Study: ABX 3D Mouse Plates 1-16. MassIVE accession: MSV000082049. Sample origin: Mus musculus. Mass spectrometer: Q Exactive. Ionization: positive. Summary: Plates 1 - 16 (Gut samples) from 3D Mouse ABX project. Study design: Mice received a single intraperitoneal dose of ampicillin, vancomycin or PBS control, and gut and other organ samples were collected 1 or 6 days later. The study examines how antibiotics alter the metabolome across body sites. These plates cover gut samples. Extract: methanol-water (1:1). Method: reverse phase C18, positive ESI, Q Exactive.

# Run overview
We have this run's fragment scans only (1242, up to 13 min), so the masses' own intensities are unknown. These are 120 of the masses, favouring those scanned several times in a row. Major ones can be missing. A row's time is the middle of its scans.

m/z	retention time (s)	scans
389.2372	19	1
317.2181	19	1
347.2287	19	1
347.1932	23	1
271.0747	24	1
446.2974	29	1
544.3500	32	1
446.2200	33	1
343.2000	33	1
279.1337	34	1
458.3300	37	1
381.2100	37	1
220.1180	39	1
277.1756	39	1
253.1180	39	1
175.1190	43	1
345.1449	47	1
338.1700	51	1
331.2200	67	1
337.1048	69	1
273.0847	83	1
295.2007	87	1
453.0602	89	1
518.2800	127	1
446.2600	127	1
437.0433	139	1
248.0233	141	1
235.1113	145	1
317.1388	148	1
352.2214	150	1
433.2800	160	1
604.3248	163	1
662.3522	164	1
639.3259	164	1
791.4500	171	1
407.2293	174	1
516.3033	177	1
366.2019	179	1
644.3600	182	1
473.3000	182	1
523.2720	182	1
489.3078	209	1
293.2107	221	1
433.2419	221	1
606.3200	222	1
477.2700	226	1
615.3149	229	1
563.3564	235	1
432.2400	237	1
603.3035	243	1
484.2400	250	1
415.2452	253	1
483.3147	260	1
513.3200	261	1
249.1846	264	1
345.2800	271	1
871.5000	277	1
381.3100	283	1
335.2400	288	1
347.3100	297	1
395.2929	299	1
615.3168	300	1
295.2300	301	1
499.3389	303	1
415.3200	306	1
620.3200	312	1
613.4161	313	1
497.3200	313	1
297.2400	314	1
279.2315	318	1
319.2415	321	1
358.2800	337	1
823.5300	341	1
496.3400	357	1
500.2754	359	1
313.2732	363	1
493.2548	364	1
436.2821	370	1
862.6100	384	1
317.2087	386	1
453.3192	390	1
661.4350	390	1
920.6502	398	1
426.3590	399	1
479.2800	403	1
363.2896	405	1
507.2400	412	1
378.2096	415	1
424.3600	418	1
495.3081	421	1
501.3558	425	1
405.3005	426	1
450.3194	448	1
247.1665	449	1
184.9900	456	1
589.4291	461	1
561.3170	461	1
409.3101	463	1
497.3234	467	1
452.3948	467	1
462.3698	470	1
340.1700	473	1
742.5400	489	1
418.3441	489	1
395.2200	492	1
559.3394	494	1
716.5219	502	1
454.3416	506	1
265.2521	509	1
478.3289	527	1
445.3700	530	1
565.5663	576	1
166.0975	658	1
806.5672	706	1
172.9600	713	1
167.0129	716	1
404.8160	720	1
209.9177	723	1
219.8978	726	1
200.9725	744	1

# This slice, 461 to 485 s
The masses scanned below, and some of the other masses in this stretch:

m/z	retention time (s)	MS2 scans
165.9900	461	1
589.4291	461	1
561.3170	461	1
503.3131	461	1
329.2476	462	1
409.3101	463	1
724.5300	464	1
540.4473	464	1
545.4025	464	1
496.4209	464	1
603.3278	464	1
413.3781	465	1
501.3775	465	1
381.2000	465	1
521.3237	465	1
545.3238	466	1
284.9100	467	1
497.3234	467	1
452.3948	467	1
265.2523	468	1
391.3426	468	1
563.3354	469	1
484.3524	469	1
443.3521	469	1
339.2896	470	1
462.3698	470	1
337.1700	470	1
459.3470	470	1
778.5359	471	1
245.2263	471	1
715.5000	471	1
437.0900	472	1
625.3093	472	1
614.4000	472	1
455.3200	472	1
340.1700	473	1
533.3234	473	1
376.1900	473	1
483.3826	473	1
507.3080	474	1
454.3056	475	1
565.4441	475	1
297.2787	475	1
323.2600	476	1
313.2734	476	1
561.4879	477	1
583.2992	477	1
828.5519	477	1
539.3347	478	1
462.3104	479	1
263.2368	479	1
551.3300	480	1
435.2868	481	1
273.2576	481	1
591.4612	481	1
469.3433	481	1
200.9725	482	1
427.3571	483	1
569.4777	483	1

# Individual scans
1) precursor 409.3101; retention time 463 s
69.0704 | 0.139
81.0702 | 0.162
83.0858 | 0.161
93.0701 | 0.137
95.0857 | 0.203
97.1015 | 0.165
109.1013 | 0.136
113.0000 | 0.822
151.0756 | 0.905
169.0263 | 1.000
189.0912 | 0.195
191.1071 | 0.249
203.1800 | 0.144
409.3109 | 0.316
The ion is C28H41O2+. Class: Prenol lipids. A better scan would help confirm this.
Structure candidates for C28H42O3 [M+H-H2O]+, most likely first: 0.11 13'-Hydroxy-gamma-tocotrienol, CC(=CCCC(C)=CCCC(C)=CCCC1(C)CCc2cc(O)c(C)c(C)c2O1)CO; 0.89 other
Peak assignments: 409.3109 C28H41O2+ (precursor); 203.1800 C15H23+; 191.1071 C12H15O2+; 189.0912 C12H13O2+; 151.0756 C9H11O2+; 109.1013 C8H13+; 97.1015 C7H13+; 95.0857 C7H11+; 93.0701 C7H9+; 83.0858 C6H11+; 81.0702 C6H9+; 69.0704 C5H9+

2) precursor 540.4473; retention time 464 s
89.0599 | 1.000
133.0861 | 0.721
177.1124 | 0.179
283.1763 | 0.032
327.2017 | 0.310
[M+NH4]+ of C28H58O8; a weak lead is CCCCCCCCCCCCCCOCCOCCOCCOCCOCCOCCOCCO or something close to it. Class: Organooxygen compounds.
Peak assignments: 327.2017 C14H31O8+

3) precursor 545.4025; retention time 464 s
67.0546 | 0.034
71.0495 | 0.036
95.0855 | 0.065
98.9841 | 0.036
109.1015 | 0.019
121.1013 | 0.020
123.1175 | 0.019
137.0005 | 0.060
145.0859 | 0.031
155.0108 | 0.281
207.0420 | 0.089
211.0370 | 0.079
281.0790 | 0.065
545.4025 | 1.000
Comes out with scan 2, and the two masses fit one molecule, C28H58O8, as [M+NH4]+ there and [M+Na]+ here. [M+Na]+ of C28H58O8; a weak lead is CCCCCCCCCCCCCCOCCOCCOCCOCCOCCOCCOCCO or something close to it. Another ion of the same compound would help confirm this.
Peak assignments: 545.4025 C28H58NaO8+ (precursor); 145.0859 C7H13O3+; 123.1175 C9H15+; 121.1013 C9H13+; 109.1015 C8H13+; 95.0855 C7H11+; 71.0495 C4H7O+; 67.0546 C5H7+

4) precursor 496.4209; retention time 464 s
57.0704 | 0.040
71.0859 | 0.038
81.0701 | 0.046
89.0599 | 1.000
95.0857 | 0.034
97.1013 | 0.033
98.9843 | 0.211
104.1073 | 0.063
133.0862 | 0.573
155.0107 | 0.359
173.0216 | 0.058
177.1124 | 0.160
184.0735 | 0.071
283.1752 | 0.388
[M+NH4]+ of C26H54O7; a weak lead is 3,6,9,12,15,18-Hexaoxadotriacontan-1-ol, CCCCCCCCCCCCCCOCCOCCOCCOCCOCCOCCO or something close to it. Class: Organooxygen compounds.
Peak assignments: 283.1752 C12H27O7+; 81.0701 C6H9+; 57.0704 C4H9+

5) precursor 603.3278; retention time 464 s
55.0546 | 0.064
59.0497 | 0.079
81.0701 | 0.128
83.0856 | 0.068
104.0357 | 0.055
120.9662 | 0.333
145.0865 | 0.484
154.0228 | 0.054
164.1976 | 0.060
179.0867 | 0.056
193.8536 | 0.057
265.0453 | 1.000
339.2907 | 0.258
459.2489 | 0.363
Best ion formula, uncertain: C28H53NaO10P+.
Peak assignments: 459.2489 C21H41NaO7P+; 339.2907 C21H39O3+; 265.0453 C7H15NaO7P+; 179.0867 C14H11+; 145.0865 C7H13O3+; 83.0856 C6H11+; 81.0701 C6H9+; 59.0497 C3H7O+; 55.0546 C4H7+

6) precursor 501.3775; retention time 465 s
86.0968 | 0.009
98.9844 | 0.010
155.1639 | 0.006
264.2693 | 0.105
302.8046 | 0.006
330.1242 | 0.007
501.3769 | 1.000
Appears at about the same time as scan 4, and the two masses fit one molecule, C26H54O7, as [M+NH4]+ there and [M+Na]+ here. So this ion is probably C26H54NaO7+.

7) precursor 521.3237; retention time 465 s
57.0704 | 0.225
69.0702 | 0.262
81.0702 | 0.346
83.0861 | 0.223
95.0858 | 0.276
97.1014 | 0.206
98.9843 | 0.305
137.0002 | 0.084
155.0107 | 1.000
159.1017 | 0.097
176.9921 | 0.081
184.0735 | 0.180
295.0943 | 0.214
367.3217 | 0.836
Small ions: 159.1017 C8H15O3+, 97.1014 C7H13+, 95.0858 C7H11+, 83.0861 C6H11+, 81.0702 C6H9+, 69.0702 C5H9+, 57.0704 C4H9+. Formula candidates: C26H50O8P+, score 0.37. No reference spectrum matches.

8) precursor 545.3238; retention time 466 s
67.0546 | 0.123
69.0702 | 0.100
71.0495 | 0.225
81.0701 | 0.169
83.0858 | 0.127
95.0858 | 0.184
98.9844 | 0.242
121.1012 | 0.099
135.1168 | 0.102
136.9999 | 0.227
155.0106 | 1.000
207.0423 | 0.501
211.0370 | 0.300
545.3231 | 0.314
Small ions: 135.1168 C10H15+, 121.1012 C9H13+, 95.0858 C7H11+, 83.0858 C6H11+, 81.0701 C6H9+, 71.0495 C4H7O+, 69.0702 C5H9+, 67.0546 C5H7+. Formula candidates: C28H50O8P+, score 0.40. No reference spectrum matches.

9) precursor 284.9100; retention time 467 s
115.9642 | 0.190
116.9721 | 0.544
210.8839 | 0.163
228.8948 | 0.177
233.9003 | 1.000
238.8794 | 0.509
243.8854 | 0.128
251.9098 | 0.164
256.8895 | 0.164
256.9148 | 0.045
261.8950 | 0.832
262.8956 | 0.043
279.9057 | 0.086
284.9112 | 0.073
Reads as inorganic or metal-containing ion.

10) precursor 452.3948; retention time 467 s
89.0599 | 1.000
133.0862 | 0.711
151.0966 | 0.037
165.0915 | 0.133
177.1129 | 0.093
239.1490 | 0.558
Likely CCCCCCCCCCCCCCOCCOCCOCCOCCOCCO or a close isomer (C24H50O6, [M+NH4]+). Class: Organooxygen compounds.
Peak assignments: 239.1490 C10H23O6+; 165.0915 C10H13O2+

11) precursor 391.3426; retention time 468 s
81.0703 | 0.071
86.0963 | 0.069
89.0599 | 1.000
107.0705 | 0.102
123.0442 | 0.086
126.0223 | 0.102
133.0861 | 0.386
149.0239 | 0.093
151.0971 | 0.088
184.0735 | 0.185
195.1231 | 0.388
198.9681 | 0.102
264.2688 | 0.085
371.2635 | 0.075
[M+H]+ of C22H46O5; a weak lead is 2-[2-[2-(2-tetradecoxyethoxy)ethoxy]ethoxy]ethanol, CCCCCCCCCCCCCCOCCOCCOCCOCCO or something close to it.
Peak assignments: 195.1231 C8H19O5+; 151.0971 C6H15O4+; 107.0705 C4H11O3+; 81.0703 C6H9+

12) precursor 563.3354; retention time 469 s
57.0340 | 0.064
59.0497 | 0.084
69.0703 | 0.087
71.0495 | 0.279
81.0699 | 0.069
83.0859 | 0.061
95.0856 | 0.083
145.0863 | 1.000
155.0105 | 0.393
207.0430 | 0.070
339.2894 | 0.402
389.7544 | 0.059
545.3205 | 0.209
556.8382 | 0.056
Best ion formula, uncertain: C28H52O9P+.
Peak assignments: 339.2894 C21H39O3+; 207.0430 C7H12O5P+; 155.0105 C3H8O5P+; 145.0863 C7H13O3+; 95.0856 C7H11+; 83.0859 C6H11+; 81.0699 C6H9+; 71.0495 C4H7O+; 69.0703 C5H9+; 59.0497 C3H7O+; 57.0340 C3H5O+

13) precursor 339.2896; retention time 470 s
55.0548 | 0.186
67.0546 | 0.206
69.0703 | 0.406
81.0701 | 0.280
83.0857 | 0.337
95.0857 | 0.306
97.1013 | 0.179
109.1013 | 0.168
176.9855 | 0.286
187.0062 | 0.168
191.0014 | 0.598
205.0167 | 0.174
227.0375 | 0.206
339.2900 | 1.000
Best ion formula, uncertain: C21H39O3+. May be an in-source fragment.

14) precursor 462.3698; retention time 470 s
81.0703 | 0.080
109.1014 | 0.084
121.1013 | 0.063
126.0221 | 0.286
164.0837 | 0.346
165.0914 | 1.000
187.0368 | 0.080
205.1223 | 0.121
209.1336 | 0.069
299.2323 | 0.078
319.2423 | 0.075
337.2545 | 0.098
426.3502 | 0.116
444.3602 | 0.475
Losses from the precursor: H2O to 444.3602, 2 H2O to 426.3502. Formula candidates: C27H48N3O3+, score 0.57; C25H53NO4P+, score 0.36. Top candidate: [M+H]+ of C27H47N3O3. If C27H48N3O3+: fragment formulas: 444.3602 C27H46N3O2+, 426.3502 C27H44N3O+, 337.2545 C24H33O+, 319.2423 C24H31+, 299.2323 C16H31N2O3+, 209.1336 C16H17+, 205.1223 C13H17O2+, 165.0914 C10H13O2+, 121.1013 C9H13+, 109.1014 C8H13+, 81.0703 C6H9+. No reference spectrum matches.

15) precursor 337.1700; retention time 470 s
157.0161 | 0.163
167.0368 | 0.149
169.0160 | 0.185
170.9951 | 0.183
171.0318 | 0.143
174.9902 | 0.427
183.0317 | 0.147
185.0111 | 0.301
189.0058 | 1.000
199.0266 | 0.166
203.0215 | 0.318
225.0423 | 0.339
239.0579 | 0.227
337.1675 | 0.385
Likely nickel adduct ion: NiC15H35O2S+.

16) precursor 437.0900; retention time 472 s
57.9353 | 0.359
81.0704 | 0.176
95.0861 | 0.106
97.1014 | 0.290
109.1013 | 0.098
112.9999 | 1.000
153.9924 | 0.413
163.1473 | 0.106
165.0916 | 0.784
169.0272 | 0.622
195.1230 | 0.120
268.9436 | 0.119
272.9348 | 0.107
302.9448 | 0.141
Small ions: 109.1013 C8H13+, 97.1014 C7H13+, 95.0861 C7H11+, 81.0704 C6H9+. No confident formula. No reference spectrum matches.

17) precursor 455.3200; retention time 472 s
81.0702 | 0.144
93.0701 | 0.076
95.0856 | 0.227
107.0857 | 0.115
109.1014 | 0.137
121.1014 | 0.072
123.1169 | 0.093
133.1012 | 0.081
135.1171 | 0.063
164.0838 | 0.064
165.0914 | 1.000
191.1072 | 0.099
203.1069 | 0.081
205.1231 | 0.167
Best ion formula, uncertain: C22H47O9+. The call may need more than this one scan.
Peak assignments: 205.1231 C13H17O2+; 203.1069 C13H15O2+; 191.1072 C12H15O2+; 165.0914 C10H13O2+; 135.1171 C10H15+; 133.1012 C10H13+; 123.1169 C9H15+; 121.1014 C9H13+; 109.1014 C8H13+; 107.0857 C8H11+; 95.0856 C7H11+; 93.0701 C7H9+; 81.0702 C6H9+

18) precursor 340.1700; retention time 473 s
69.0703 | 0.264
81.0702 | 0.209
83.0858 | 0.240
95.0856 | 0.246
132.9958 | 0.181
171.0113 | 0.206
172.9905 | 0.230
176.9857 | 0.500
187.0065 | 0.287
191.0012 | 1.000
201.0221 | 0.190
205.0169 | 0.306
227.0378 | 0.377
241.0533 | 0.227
Small ions: 95.0856 C7H11+, 83.0858 C6H11+, 81.0702 C6H9+, 69.0703 C5H9+. No confident formula. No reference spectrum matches.

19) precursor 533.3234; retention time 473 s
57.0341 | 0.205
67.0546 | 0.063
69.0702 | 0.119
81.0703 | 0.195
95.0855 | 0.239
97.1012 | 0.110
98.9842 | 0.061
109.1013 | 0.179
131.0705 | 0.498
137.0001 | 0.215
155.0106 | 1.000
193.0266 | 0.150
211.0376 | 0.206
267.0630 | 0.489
Small ions: 131.0705 C6H11O3+, 109.1013 C8H13+, 97.1012 C7H13+, 95.0855 C7H11+, 81.0703 C6H9+, 69.0702 C5H9+, 67.0546 C5H7+, 57.0341 C3H5O+. Formula candidates: C27H50O8P+, score 0.40. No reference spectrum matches.

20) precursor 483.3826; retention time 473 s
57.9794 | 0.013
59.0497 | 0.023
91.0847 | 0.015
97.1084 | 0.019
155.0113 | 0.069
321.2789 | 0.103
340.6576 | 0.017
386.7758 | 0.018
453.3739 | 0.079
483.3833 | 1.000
Best ion formula, uncertain: C32H51O3+.
Peak assignments: 483.3833 C32H51O3+ (precursor); 453.3739 C31H49O2+ (CH2O lost); 321.2789 C21H37O2+; 59.0497 C3H7O+

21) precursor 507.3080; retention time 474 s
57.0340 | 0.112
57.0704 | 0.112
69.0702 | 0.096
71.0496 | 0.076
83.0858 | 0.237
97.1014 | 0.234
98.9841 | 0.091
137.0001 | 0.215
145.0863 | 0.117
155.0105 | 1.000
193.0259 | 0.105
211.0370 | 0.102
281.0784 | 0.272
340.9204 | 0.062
Best ion formula, uncertain: C25H48O8P+.
Peak assignments: 281.0784 C10H18O7P+; 211.0370 C6H12O6P+; 193.0259 C6H10O5P+; 155.0105 C3H8O5P+; 145.0863 C7H13O3+; 137.0001 C3H6O4P+; 98.9841 H4O4P+; 97.1014 C7H13+; 83.0858 C6H11+; 71.0496 C4H7O+; 69.0702 C5H9+; 57.0704 C4H9+; 57.0340 C3H5O+

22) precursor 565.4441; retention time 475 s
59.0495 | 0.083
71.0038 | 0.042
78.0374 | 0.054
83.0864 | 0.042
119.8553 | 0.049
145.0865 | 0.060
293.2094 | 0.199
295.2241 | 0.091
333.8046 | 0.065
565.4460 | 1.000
Best ion formula, uncertain: C32H62NaO6+. A better scan would help confirm this.
Structure candidates for C32H62O6 [M+Na]+, most likely first: 0.27 ditetradecyl (2R,3R)-2,3-dihydroxybutanedioate, CCCCCCCCCCCCCCOC(=O)C(O)C(O)C(=O)OCCCCCCCCCCCCCC; 0.73 other
Peak assignments: 565.4460 C32H62NaO6+ (precursor); 295.2241 C16H32NaO3+; 293.2094 C16H30NaO3+; 145.0865 C7H13O3+; 83.0864 C6H11+; 59.0495 C3H7O+

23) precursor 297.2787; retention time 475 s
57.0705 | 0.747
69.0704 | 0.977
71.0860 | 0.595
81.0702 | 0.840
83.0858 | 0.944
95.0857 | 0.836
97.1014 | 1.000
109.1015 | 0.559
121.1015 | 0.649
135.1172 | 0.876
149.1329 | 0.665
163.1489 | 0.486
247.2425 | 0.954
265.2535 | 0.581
A weak lead: FA 18:1 methyl ester, C19H36O2, [M+H]+.
Peak assignments: 265.2535 C18H33O+ (CH4O lost); 247.2425 C18H31+; 163.1489 C12H19+; 149.1329 C11H17+; 135.1172 C10H15+; 121.1015 C9H13+; 109.1015 C8H13+; 97.1014 C7H13+; 95.0857 C7H11+; 83.0858 C6H11+; 81.0702 C6H9+; 71.0860 C5H11+; 69.0704 C5H9+; 57.0705 C4H9+

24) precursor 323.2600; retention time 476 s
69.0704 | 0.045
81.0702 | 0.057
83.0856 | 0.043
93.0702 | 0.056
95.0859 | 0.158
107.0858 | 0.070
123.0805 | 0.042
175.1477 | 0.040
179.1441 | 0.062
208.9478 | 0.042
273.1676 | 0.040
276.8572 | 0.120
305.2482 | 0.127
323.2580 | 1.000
Small ions: 123.0805 C8H11O+, 107.0858 C8H11+, 95.0859 C7H11+, 93.0702 C7H9+, 83.0856 C6H11+, 81.0702 C6H9+, 69.0704 C5H9+. No confident formula. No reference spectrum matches.

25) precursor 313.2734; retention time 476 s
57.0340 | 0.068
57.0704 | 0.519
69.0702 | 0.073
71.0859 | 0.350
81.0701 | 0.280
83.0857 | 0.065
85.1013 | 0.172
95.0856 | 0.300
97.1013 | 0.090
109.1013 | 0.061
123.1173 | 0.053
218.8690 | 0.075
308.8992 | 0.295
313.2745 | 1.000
Likely the lipid MG 16:0 (C19H38O4, [M+H-H2O]+).
Peak assignments: 313.2745 C19H37O3+ (precursor); 123.1173 C9H15+; 109.1013 C8H13+; 97.1013 C7H13+; 95.0856 C7H11+; 85.1013 C6H13+; 83.0857 C6H11+; 81.0701 C6H9+; 71.0859 C5H11+; 69.0702 C5H9+; 57.0704 C4H9+; 57.0340 C3H5O+

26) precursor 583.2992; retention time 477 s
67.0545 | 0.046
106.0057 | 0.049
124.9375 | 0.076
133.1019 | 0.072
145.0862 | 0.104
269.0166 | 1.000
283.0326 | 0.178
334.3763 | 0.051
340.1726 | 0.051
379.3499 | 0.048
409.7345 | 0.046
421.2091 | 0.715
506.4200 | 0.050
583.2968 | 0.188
Small ions: 145.0862 C7H13O3+, 133.1019 C10H13+. Formula candidates: C25H48N2O11P+, score 0.37. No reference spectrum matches.

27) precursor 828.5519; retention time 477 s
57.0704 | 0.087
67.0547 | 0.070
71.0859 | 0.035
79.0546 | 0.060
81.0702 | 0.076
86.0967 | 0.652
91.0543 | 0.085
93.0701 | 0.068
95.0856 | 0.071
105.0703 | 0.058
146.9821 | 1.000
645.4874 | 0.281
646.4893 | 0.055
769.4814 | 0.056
Ion C46H80NNaO8P+, likely [M+Na]+ of C46H80NO8P; structure open.
Peak assignments: 769.4814 C43H71NaO8P+ (C3H9N lost); 146.9821 C2H5NaO4P+; 105.0703 C8H9+; 95.0856 C7H11+; 93.0701 C7H9+; 91.0543 C7H7+; 86.0967 C5H12N+; 81.0702 C6H9+; 79.0546 C6H7+; 67.0547 C5H7+; 57.0704 C4H9+

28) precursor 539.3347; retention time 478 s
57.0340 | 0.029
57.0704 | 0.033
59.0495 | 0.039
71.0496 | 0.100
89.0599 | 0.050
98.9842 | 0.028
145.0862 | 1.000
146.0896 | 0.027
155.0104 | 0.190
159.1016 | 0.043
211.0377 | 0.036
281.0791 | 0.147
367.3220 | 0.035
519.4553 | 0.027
Best ion formula, uncertain: C26H52O9P+.
Peak assignments: 281.0791 C10H18O7P+; 159.1016 C8H15O3+; 155.0104 C3H8O5P+; 145.0862 C7H13O3+; 89.0599 C4H9O2+; 71.0496 C4H7O+

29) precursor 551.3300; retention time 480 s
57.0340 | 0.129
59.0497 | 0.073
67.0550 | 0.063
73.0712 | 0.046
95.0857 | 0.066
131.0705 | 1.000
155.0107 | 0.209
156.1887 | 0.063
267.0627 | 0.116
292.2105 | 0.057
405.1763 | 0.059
Small ions: 131.0705 C6H11O3+, 95.0857 C7H11+, 67.0550 C5H7+, 59.0497 C3H7O+, 57.0340 C3H5O+. Formula candidates: C27H48N2NaO8+, score 0.25. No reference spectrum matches.

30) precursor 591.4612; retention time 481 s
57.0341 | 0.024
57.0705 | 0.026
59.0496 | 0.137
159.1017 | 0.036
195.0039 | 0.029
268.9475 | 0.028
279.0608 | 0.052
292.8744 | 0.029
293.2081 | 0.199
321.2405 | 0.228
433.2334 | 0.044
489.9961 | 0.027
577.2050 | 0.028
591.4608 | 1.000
Best ion formula, uncertain: C34H64NaO6+. A better scan would help confirm this.
Structure candidates for C34H64O6 [M+Na]+, most likely first: 0.10 4,7-di(nonanoyloxy)heptyl nonanoate, CCCCCCCCC(=O)OCCCC(CCCOC(=O)CCCCCCCC)OC(=O)CCCCCCCC; 0.90 other
Peak assignments: 591.4608 C34H64NaO6+ (precursor); 321.2405 C18H34NaO3+; 293.2081 C16H30NaO3+; 159.1017 C8H15O3+; 59.0496 C3H7O+; 57.0705 C4H9+; 57.0341 C3H5O+

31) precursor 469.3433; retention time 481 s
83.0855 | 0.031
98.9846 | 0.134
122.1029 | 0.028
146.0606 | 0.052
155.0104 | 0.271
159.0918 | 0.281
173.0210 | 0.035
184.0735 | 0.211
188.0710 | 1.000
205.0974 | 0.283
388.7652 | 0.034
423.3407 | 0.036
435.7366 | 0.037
A weak lead: FA 18:1 amide of tryptophan, C29H44N2O3, [M+H]+.
Peak assignments: 205.0974 C11H13N2O2+; 188.0710 C11H10NO2+; 159.0918 C10H11N2+; 146.0606 C9H8NO+

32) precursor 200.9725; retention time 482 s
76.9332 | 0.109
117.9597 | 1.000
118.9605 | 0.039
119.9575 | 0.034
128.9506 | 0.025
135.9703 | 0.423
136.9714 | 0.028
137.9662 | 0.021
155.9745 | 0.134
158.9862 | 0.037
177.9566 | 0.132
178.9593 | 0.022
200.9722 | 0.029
Reads as inorganic or metal-containing ion.

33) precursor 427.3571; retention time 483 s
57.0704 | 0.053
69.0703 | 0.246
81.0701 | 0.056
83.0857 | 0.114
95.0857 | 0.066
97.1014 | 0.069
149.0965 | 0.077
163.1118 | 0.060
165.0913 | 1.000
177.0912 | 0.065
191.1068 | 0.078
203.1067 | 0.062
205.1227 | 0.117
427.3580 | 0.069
Ion C29H47O2+, likely [M+H]+ of C29H46O2; structure open.
Structure candidates for C29H46O2 [M+H]+, most likely first: 0.49 CC(C)=CCCC(C)=CCCC(C)CCCC1(C)CCc2c(C)c(O)c(C)c(C)c2O1; 0.51 other
Peak assignments: 427.3580 C29H47O2+ (precursor); 205.1227 C13H17O2+; 203.1067 C13H15O2+; 191.1068 C12H15O2+; 177.0912 C11H13O2+; 165.0913 C10H13O2+; 163.1118 C11H15O+; 149.0965 C10H13O+; 97.1014 C7H13+; 95.0857 C7H11+; 83.0857 C6H11+; 81.0701 C6H9+; 69.0703 C5H9+; 57.0704 C4H9+

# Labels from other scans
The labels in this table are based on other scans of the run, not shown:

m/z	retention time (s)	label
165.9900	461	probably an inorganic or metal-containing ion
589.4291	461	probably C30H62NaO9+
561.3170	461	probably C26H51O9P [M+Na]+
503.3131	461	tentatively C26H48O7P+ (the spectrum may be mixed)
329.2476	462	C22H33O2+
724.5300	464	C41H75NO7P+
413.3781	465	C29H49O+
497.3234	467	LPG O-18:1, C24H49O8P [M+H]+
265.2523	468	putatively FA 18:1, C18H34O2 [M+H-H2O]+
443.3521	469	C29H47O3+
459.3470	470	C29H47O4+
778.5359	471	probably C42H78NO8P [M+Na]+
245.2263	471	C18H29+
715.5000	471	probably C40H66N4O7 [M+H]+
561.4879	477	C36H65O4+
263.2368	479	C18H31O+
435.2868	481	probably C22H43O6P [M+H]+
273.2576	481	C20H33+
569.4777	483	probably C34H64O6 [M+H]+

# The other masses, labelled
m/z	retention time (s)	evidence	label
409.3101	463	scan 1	probably C28H41O2+
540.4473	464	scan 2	tentatively CCCCCCCCCCCCCCOCCOCCOCCOCCOCCOCCOCCO or an isomer, C28H58O8 [M+NH4]+, usually a lab contaminant
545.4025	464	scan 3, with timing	probably [M+Na]+ of the molecule that gives 540.4473 (tentatively CCCCCCCCCCCCCCOCCOCCOCCOCCOCCOCCOCCO or an isomer), usually a lab contaminant
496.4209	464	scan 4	tentatively 3,6,9,12,15,18-Hexaoxadotriacontan-1-ol or an isomer, C26H54O7 [M+NH4]+, usually a lab contaminant
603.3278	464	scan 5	tentatively C28H53NaO10P+
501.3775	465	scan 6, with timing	probably [M+Na]+ of the molecule that gives 496.4209 (tentatively 3,6,9,12,15,18-Hexaoxadotriacontan-1-ol or an isomer), usually a lab contaminant
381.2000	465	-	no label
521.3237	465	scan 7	no label
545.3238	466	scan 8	no label
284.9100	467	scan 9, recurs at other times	probably an inorganic or metal-containing ion (perhaps background, or a peak's tail)
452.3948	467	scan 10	likely CCCCCCCCCCCCCCOCCOCCOCCOCCOCCO or an isomer, C24H50O6 [M+NH4]+, usually a lab contaminant
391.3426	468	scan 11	tentatively 2-[2-[2-(2-tetradecoxyethoxy)ethoxy]ethoxy]ethanol or an isomer, C22H46O5 [M+H]+, usually a lab contaminant
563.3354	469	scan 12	tentatively C28H52O9P+
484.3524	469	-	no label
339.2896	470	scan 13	tentatively C21H39O3+
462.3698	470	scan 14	no label
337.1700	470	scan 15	probably a nickel adduct ion
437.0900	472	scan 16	no label
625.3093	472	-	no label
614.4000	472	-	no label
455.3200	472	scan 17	tentatively C22H47O9+
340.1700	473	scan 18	no label
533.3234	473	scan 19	no label
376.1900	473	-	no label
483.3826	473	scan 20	tentatively C32H51O3+
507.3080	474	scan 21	tentatively C25H48O8P+
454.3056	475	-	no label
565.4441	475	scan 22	tentatively C32H62NaO6+
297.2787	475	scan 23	tentatively FA 18:1 methyl ester, C19H36O2 [M+H]+
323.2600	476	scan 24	no label
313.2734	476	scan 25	likely MG 16:0, C19H38O4 [M+H-H2O]+
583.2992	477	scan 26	no label
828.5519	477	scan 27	probably C46H80NO8P [M+Na]+
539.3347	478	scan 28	tentatively C26H52O9P+
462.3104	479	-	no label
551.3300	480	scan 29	no label
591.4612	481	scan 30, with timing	probably [M+Na]+ of the molecule that gives 569.4777 (C34H64O6)
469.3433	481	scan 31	tentatively FA 18:1 amide of tryptophan, C29H44N2O3 [M+H]+
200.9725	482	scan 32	probably an inorganic or metal-containing ion
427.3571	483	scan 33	probably C29H46O2 [M+H]+

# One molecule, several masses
- At 464 s, 2 masses probably come from one molecule, tentatively CCCCCCCCCCCCCCOCCOCCOCCOCCOCCOCCOCCO or an isomer (C28H58O8), usually a lab contaminant: 540.4473 [M+NH4]+ and 545.4025 [M+Na]+.
- At 464 s, 2 masses probably come from one molecule, tentatively 3,6,9,12,15,18-Hexaoxadotriacontan-1-ol or an isomer (C26H54O7), usually a lab contaminant: 496.4209 [M+NH4]+ and 501.3775 [M+Na]+.
- At 483 s, 2 masses probably come from one molecule, C34H64O6: 569.4777 [M+H]+ and 591.4612 [M+Na]+.